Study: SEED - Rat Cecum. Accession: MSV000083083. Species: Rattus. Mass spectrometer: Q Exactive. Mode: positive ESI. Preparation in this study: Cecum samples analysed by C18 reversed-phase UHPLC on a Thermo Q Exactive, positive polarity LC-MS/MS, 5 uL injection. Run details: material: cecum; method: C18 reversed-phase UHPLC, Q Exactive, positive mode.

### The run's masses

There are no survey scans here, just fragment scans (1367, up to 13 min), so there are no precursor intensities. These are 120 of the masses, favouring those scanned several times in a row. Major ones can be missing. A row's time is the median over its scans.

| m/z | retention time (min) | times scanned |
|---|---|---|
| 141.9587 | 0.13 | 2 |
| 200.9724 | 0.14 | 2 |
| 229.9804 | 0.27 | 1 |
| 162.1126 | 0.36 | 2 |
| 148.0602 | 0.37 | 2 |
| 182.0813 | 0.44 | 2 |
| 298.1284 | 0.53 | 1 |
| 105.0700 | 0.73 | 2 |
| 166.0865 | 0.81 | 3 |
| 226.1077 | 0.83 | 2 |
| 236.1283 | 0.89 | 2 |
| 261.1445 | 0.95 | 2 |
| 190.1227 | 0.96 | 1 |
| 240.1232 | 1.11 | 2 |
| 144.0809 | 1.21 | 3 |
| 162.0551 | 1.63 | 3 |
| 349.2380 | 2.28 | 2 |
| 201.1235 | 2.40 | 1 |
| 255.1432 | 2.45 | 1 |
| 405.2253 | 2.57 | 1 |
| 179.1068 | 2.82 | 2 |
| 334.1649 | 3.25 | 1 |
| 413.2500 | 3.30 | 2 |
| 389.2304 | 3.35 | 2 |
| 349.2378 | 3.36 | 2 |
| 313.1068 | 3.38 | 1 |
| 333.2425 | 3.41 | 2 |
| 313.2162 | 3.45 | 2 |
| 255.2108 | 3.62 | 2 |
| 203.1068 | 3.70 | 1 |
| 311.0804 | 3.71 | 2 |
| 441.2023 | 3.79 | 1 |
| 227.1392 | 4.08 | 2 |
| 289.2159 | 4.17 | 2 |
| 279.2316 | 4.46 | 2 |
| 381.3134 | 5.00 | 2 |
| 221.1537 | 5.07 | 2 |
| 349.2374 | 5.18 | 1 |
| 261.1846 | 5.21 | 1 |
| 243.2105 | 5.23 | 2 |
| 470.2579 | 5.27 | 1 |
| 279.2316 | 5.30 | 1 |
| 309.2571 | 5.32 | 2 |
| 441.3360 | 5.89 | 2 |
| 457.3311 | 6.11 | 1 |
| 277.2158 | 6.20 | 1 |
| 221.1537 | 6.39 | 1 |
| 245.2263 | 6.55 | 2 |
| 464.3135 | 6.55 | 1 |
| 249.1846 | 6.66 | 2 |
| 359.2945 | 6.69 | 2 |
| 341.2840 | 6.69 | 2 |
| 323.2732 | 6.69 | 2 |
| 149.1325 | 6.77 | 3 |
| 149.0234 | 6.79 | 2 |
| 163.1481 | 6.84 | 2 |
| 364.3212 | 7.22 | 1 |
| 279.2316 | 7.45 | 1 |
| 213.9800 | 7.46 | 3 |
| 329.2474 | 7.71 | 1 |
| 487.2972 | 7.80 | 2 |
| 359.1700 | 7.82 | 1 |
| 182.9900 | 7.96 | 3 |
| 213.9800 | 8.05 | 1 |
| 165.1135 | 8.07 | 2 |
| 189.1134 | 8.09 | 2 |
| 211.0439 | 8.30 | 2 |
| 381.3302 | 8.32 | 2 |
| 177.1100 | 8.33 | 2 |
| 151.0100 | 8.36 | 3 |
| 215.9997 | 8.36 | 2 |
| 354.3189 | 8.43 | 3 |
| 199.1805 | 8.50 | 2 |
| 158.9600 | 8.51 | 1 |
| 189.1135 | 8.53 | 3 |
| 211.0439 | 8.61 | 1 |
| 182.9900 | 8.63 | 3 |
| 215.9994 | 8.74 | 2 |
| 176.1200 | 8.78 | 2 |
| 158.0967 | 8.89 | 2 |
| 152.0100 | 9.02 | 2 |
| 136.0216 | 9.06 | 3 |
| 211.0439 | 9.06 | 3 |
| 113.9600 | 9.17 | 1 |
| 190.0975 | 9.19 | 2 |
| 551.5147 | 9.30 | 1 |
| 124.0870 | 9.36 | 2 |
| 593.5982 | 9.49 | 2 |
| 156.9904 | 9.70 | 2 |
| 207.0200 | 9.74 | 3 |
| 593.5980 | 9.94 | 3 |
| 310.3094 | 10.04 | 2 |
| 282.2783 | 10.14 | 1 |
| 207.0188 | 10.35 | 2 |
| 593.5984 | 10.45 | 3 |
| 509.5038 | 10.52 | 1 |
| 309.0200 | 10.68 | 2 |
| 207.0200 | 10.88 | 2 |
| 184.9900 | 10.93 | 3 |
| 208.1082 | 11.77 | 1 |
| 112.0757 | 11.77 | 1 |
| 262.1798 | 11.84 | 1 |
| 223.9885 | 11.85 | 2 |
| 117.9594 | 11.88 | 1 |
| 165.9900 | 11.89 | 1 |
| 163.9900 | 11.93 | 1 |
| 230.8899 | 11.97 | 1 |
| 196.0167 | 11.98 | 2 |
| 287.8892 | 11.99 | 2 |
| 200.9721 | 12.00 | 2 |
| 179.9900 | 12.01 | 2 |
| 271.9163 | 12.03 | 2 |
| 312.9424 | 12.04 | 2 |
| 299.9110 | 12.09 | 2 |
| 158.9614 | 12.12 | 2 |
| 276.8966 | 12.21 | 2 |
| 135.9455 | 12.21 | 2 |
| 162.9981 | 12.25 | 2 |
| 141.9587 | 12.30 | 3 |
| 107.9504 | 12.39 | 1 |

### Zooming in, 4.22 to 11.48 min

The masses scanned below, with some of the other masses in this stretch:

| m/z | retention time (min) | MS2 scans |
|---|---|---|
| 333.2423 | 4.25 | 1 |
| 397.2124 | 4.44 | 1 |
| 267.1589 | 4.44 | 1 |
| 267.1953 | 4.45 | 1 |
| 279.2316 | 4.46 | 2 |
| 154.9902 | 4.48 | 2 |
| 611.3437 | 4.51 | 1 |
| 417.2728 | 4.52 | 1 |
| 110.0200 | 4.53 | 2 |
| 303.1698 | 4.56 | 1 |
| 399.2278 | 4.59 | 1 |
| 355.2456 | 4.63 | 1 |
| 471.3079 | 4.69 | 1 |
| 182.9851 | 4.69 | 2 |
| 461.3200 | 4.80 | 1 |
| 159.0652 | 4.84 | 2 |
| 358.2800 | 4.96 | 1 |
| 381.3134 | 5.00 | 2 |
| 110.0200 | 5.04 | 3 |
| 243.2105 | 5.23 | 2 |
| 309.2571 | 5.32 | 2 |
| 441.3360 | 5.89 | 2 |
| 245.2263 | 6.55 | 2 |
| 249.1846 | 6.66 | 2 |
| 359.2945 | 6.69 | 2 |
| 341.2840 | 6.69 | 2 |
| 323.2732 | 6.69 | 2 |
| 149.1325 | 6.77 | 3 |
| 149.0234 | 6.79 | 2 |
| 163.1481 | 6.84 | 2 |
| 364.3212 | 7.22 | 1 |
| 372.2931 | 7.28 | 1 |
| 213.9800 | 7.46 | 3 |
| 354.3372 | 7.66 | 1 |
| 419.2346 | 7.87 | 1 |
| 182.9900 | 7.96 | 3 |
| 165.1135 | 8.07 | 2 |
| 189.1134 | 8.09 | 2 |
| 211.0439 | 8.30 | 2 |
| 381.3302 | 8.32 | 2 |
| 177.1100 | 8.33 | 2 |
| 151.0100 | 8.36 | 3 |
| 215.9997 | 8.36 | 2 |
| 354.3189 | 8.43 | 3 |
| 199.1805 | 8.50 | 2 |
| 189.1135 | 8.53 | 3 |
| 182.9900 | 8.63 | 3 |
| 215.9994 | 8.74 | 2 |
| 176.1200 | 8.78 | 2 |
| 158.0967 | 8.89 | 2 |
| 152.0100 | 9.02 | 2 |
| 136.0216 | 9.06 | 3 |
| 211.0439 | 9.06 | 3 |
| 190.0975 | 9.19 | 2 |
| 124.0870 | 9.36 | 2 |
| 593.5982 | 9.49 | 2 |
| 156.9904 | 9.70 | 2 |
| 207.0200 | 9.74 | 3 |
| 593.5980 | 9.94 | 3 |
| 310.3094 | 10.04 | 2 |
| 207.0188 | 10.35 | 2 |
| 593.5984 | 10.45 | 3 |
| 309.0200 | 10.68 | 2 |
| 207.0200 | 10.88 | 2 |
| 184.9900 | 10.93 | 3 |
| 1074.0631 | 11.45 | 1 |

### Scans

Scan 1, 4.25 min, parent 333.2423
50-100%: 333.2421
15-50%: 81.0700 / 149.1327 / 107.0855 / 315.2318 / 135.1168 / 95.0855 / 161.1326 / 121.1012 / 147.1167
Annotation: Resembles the [M+H-H2O]+ spectrum of ChenoDeoxyCholic acid (CC(CCC(=O)O)C1CCC2C3C(O)CC4CC(O)CCC4(C)C3CCC12C, m/z 375.2894); the precursor differs by -C3H6. That gives C21H33O3+. The link is tentative.
Peak assignments:
- 81.0700 = C6H9+
- 95.0855 = C7H11+
- 107.0855 = C8H11+
- 121.1012 = C9H13+
- 135.1168 = C10H15+ (loss of C11H18O3)
- 147.1167 = C11H15+ (loss of C10H18O3)
- 149.1327 = C11H17+ (loss of C10H16O3)
- 161.1326 = C12H17+ (loss of C9H16O3)
- 315.2318 = C21H31O2+ (loss of H2O)
- 333.2421 = C21H33O3+ (precursor)

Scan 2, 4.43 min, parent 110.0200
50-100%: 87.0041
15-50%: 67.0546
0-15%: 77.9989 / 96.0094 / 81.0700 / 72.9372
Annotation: Likely inorganic or metal-containing ion. This scan alone may not settle the call.

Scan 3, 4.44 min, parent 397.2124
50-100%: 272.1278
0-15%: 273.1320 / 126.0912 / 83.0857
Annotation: Ion formula probably C23H29N2O4+.
Peak assignments:
- 83.0857 = C6H11+
- 126.0912 = C7H12NO+
- 272.1278 = C16H18NO3+ (loss of C7H11NO)

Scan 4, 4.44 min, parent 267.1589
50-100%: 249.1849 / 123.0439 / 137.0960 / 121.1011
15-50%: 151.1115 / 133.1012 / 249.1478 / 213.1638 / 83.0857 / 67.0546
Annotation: Likely formula C15H22O4 ([M+H]+, ion C15H23O4+).
Peak assignments:
- 67.0546 = C5H7+
- 83.0857 = C6H11+ (loss of C9H12O4)
- 121.1011 = C9H13+ (loss of C6H10O4)
- 123.0439 = C7H7O2+ (loss of C8H16O2)
- 133.1012 = C10H13+ (loss of C5H10O4)
- 137.0960 = C9H13O+ (loss of C6H10O3)
- 151.1115 = C10H15O+ (loss of C5H8O3)
- 249.1478 = C15H21O3+ (loss of H2O)
Ranked candidates for C15H22O4 [M+H]+:
- O=C(O)CCCCCCCCc1ccc(O)c(O)c1, p=22%
- O=C(O)CCCCCCCCc1cc(O)cc(O)c1 (in silico), p=3%
- something else, p=75%

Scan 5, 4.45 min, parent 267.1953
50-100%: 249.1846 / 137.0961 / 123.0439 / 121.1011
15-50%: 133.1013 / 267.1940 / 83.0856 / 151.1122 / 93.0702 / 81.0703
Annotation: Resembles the [M+H-2H2O]+ spectrum of FA 18:2;O3 (m/z 293.2111); the precursor differs by -C2H2. Ion formula C16H27O3+. The link is tentative.
Peak assignments:
- 81.0703 = C6H9+ (loss of C10H18O3)
- 83.0856 = C6H11+ (loss of C10H16O3)
- 93.0702 = C7H9+ (loss of C9H18O3)
- 121.1011 = C9H13+ (loss of C7H14O3)
- 133.1013 = C10H13+ (loss of C6H14O3)
- 137.0961 = C9H13O+ (loss of C7H14O2)
- 151.1122 = C10H15O+ (loss of C6H12O2)
- 249.1846 = C16H25O2+ (loss of H2O)
- 267.1940 = C16H27O3+ (precursor)

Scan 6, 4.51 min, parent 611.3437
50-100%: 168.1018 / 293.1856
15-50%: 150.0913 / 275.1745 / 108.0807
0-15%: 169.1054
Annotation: Ion formula probably C33H47N4O7+. Class: Tetrapyrroles and derivatives. This scan alone may not settle the call.
Peak assignments:
- 108.0807 = C7H10N+
- 150.0913 = C9H12NO+
- 168.1018 = C9H14NO2+
- 275.1745 = C16H23N2O2+
- 293.1856 = C16H25N2O3+

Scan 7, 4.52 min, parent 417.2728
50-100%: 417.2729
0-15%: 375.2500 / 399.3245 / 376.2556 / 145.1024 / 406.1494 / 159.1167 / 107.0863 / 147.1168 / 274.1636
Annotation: Ion formula C22H38N2NaO4+; adduct and structure open. Another ion of the same compound would help confirm this.

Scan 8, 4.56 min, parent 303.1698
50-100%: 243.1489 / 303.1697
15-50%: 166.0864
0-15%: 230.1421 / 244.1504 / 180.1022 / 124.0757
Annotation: Tentatively CCC1=C(C)C(=O)NC1=Cc1[nH]c(C)c(CCC(=O)O)c1C or a related isomer (C17H22N2O3, [M+H]+). Class: Tetrapyrroles and derivatives.
Peak assignments:
- 124.0757 = C7H10NO+ (loss of C10H13NO2)
- 166.0864 = C9H12NO2+ (loss of C8H11NO)
- 180.1022 = C10H14NO2+ (loss of C7H9NO)
- 243.1489 = C15H19N2O+ (loss of C2H4O2)
- 303.1697 = C17H23N2O3+ (precursor)
Ranked candidates for C17H22N2O3 [M+H]+:
- CCC1=C(C)C(=O)NC1=Cc1[nH]c(C)c(CCC(=O)O)c1C, p=29%
- CCC1=C(CC)C(=Cc2[nH]cc(CCC(=O)O)c2C)NC1=O, p=5%
- CCC1=C(C)C(=O)NC1=Cc1cc(C)c(CCCC(=O)O)[nH]1, p=4%
- something else, p=62%

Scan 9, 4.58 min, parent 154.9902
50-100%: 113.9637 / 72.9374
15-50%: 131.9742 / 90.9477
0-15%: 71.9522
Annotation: Likely inorganic or metal-containing ion.

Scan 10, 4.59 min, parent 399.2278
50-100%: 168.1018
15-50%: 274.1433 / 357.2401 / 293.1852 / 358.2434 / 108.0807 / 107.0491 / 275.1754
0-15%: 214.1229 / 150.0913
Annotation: Likely formula C23H30N2O4 ([M+H]+, ion C23H31N2O4+). This scan alone may not settle the call.
Peak assignments:
- 107.0491 = C7H7O+
- 108.0807 = C7H10N+
- 150.0913 = C9H12NO+
- 168.1018 = C9H14NO2+
- 214.1229 = C14H16NO+ (loss of C9H15NO3)
- 274.1433 = C16H20NO3+ (loss of C7H11NO)
- 275.1754 = C16H23N2O2+ (loss of C7H8O2)
- 293.1852 = C16H25N2O3+ (loss of C7H6O)

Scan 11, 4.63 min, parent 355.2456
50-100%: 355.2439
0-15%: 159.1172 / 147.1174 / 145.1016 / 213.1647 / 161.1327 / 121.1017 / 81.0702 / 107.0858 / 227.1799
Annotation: Formula candidates: C24H35S+, score 0.10; C18H36NaO5+, score 0.08. By mass alone: 161.1327 C12H17+, 159.1172 C12H15+, 147.1174 C11H15+, 145.1016 C11H13+, 121.1017 C9H13+, 107.0858 C8H11+, 81.0702 C6H9+.

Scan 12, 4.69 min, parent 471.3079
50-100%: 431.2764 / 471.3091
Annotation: Ion formula probably C27H44NaO5+.
Peak assignments:
- 431.2764 = C24H40NaO5+ (loss of C3H4)
- 471.3091 = C27H44NaO5+ (precursor)

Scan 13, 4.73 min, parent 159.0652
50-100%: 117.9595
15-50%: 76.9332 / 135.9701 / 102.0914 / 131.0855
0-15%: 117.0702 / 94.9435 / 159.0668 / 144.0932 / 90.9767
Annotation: Likely inorganic or metal-containing ion. This scan alone may not settle the call.

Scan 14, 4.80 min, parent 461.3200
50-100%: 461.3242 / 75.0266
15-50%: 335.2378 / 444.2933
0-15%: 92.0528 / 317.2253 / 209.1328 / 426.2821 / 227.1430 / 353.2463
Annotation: Formula candidates: C27H45N2O2S+, score 0.52. Assuming C27H45N2O2S+: assigned product ions: 444.2933 C27H42NO2S+, 426.2821 C27H40NOS+, 353.2463 C24H33O2+, 335.2378 C24H31O+, 227.1430 C16H19O+, 92.0528 C3H10NS+, 75.0266 C3H7S+. Precursor loses NH3 to 444.2933.

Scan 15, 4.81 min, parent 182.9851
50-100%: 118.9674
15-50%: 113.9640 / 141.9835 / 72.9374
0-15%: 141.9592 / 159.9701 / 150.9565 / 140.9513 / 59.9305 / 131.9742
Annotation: Likely inorganic or metal-containing ion.

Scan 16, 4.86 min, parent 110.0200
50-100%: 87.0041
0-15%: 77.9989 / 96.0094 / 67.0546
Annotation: Likely inorganic or metal-containing ion. This scan alone may not settle the call.

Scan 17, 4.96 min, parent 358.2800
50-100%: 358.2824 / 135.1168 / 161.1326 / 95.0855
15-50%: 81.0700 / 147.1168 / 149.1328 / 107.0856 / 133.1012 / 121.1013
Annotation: By mass alone: 149.1328 C11H17+, 147.1168 C11H15+, 135.1168 C10H15+, 133.1012 C10H13+, 121.1013 C9H13+, 107.0856 C8H11+, 95.0855 C7H11+, 81.0700 C6H9+.

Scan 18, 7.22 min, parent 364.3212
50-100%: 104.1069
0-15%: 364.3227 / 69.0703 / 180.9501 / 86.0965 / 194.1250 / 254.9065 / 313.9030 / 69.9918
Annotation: Ion formula C23H42NO2+; adduct and structure open.
Peak assignments:
- 69.0703 = C5H9+
- 69.9918 = C2NO2+
- 86.0965 = C5H12N+
- 104.1069 = C5H14NO+
- 364.3227 = C23H42NO2+ (precursor)
Ranked candidates for C23H41NO2 [M+H]+:
- CCC=CCC=CCC=CCCCCCCCC(=O)OCCCN(C)C, p=22%
- CN(C)CCCOC(=O)CCCCC=CCCCCCCC1C=CCC1, p=17%
- something else, p=61%

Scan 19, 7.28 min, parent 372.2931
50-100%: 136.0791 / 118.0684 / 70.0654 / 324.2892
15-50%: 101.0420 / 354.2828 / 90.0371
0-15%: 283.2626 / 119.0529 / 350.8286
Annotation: Likely formula C21H41NO2S ([M+H]+, ion C21H42NO2S+).
Peak assignments:
- 70.0654 = C4H8N+
- 90.0371 = C3H8NS+
- 101.0420 = C5H9S+
- 118.0684 = C5H12NS+
- 119.0529 = C5H11OS+
- 136.0791 = C5H14NOS+
- 283.2626 = C18H35O2+ (loss of C3H7NS)
- 324.2892 = C20H38NO2+ (loss of CH4S)
- 354.2828 = C21H40NOS+ (loss of H2O)
Ranked candidates for C21H41NO2S [M+H]+:
- CCCCCCC=CCCCCCCCC(=O)NC(CO)CCSC (in silico), p=13%
- something else, p=87%

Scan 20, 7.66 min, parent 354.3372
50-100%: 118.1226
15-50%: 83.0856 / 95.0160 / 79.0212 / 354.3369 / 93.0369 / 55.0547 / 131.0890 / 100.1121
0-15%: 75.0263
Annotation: Formula candidates: C22H44NO2+, score 0.31. By mass alone: 118.1226 C6H16NO+, 100.1121 C6H14N+, 83.0856 C6H11+, 55.0547 C4H7+.

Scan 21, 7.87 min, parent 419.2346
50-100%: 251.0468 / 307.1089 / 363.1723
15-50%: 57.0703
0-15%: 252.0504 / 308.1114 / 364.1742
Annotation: Ion formula C24H36O4P+; adduct and structure open. Class: Organic phosphoric acids and derivatives. May be an in-source fragment.
Peak assignments:
- 57.0703 = C4H9+
- 251.0468 = C12H12O4P+ (loss of C12H24)
- 307.1089 = C16H20O4P+ (loss of C8H16)
- 363.1723 = C20H28O4P+ (loss of C4H8)

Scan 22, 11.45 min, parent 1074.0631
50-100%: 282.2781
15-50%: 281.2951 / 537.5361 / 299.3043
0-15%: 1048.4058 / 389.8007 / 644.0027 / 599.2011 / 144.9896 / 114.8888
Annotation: Ion formula C68H137N4O4+; adduct and structure open. Another ion of the same compound would help confirm this.
Peak assignments:
- 281.2951 = C18H37N2+

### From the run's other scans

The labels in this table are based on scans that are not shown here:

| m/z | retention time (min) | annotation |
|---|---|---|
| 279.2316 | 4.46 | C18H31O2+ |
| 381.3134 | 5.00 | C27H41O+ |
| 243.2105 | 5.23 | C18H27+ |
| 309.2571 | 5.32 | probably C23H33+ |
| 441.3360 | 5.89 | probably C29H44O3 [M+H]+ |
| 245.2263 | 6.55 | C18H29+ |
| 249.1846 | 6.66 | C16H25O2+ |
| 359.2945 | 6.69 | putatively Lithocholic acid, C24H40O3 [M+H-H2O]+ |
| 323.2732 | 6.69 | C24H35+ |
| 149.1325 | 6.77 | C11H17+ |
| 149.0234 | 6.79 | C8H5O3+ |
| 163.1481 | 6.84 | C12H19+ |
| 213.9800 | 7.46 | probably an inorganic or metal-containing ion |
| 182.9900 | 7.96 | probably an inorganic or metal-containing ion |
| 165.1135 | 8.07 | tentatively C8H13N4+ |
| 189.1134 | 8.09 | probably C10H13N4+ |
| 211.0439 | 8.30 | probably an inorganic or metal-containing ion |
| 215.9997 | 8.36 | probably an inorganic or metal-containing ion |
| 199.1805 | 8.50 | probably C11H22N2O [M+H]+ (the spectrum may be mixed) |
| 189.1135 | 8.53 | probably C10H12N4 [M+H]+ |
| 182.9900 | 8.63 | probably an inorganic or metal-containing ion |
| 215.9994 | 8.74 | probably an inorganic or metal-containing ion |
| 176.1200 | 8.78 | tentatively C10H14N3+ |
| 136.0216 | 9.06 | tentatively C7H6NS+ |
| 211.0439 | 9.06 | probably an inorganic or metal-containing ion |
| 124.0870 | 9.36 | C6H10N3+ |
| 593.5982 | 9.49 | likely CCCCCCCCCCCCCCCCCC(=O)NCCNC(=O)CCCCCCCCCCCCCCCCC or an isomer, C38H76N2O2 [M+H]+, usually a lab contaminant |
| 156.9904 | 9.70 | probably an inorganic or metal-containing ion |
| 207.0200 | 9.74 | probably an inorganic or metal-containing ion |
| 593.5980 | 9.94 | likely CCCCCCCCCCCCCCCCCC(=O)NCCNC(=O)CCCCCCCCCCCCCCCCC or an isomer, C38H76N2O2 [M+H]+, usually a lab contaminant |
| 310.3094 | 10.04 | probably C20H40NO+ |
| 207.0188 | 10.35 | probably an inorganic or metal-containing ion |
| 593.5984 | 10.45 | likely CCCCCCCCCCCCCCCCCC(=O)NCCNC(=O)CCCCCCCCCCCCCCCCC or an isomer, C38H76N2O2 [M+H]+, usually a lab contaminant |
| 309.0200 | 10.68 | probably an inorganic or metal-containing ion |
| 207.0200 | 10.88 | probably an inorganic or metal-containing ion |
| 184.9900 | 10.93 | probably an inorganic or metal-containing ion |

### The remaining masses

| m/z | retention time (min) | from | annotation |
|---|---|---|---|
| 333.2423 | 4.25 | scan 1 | C21H33O3+ |
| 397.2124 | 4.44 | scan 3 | tentatively C23H29N2O4+ |
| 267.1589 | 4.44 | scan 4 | probably C15H22O4 [M+H]+ |
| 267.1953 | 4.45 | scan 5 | C16H27O3+ |
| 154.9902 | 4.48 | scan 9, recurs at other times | probably an inorganic or metal-containing ion (perhaps background, or a peak's tail) |
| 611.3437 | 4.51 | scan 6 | tentatively C33H47N4O7+ |
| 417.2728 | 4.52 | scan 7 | probably C22H38N2NaO4+ |
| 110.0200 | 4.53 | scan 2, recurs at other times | probably an inorganic or metal-containing ion (perhaps background, or a peak's tail) |
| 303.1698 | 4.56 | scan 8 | tentatively CCC1=C(C)C(=O)NC1=Cc1[nH]c(C)c(CCC(=O)O)c1C or an isomer, C17H22N2O3 [M+H]+ |
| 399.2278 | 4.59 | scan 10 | probably C23H30N2O4 [M+H]+ |
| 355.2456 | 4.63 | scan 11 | unknown |
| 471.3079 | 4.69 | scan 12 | tentatively C27H44NaO5+ |
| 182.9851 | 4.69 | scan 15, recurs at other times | probably an inorganic or metal-containing ion (perhaps background, or a peak's tail) |
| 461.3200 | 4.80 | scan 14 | unknown |
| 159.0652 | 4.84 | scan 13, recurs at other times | probably an inorganic or metal-containing ion (perhaps background, or a peak's tail) |
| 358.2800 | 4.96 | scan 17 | unknown |
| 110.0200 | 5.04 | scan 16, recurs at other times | probably an inorganic or metal-containing ion (perhaps background, or a peak's tail) |
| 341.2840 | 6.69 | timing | probably [M+H-2H2O]+ of the molecule that gives 359.2945 (putatively Lithocholic acid) |
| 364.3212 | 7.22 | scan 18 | C23H42NO2+ |
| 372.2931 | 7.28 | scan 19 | probably C21H41NO2S [M+H]+ |
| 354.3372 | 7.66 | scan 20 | unknown |
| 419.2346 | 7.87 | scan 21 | C24H36O4P+ |
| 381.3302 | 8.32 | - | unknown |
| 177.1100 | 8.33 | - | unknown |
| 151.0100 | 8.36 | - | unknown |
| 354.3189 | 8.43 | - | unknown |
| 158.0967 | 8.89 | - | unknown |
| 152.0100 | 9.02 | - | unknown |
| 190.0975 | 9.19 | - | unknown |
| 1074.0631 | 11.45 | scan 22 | probably C68H137N4O4+ |

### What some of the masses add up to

- At 6.69 min, 2 masses probably come from one molecule, putatively Lithocholic acid (C24H40O3): 359.2945 [M+H-H2O]+ and 341.2840 [M+H-2H2O]+.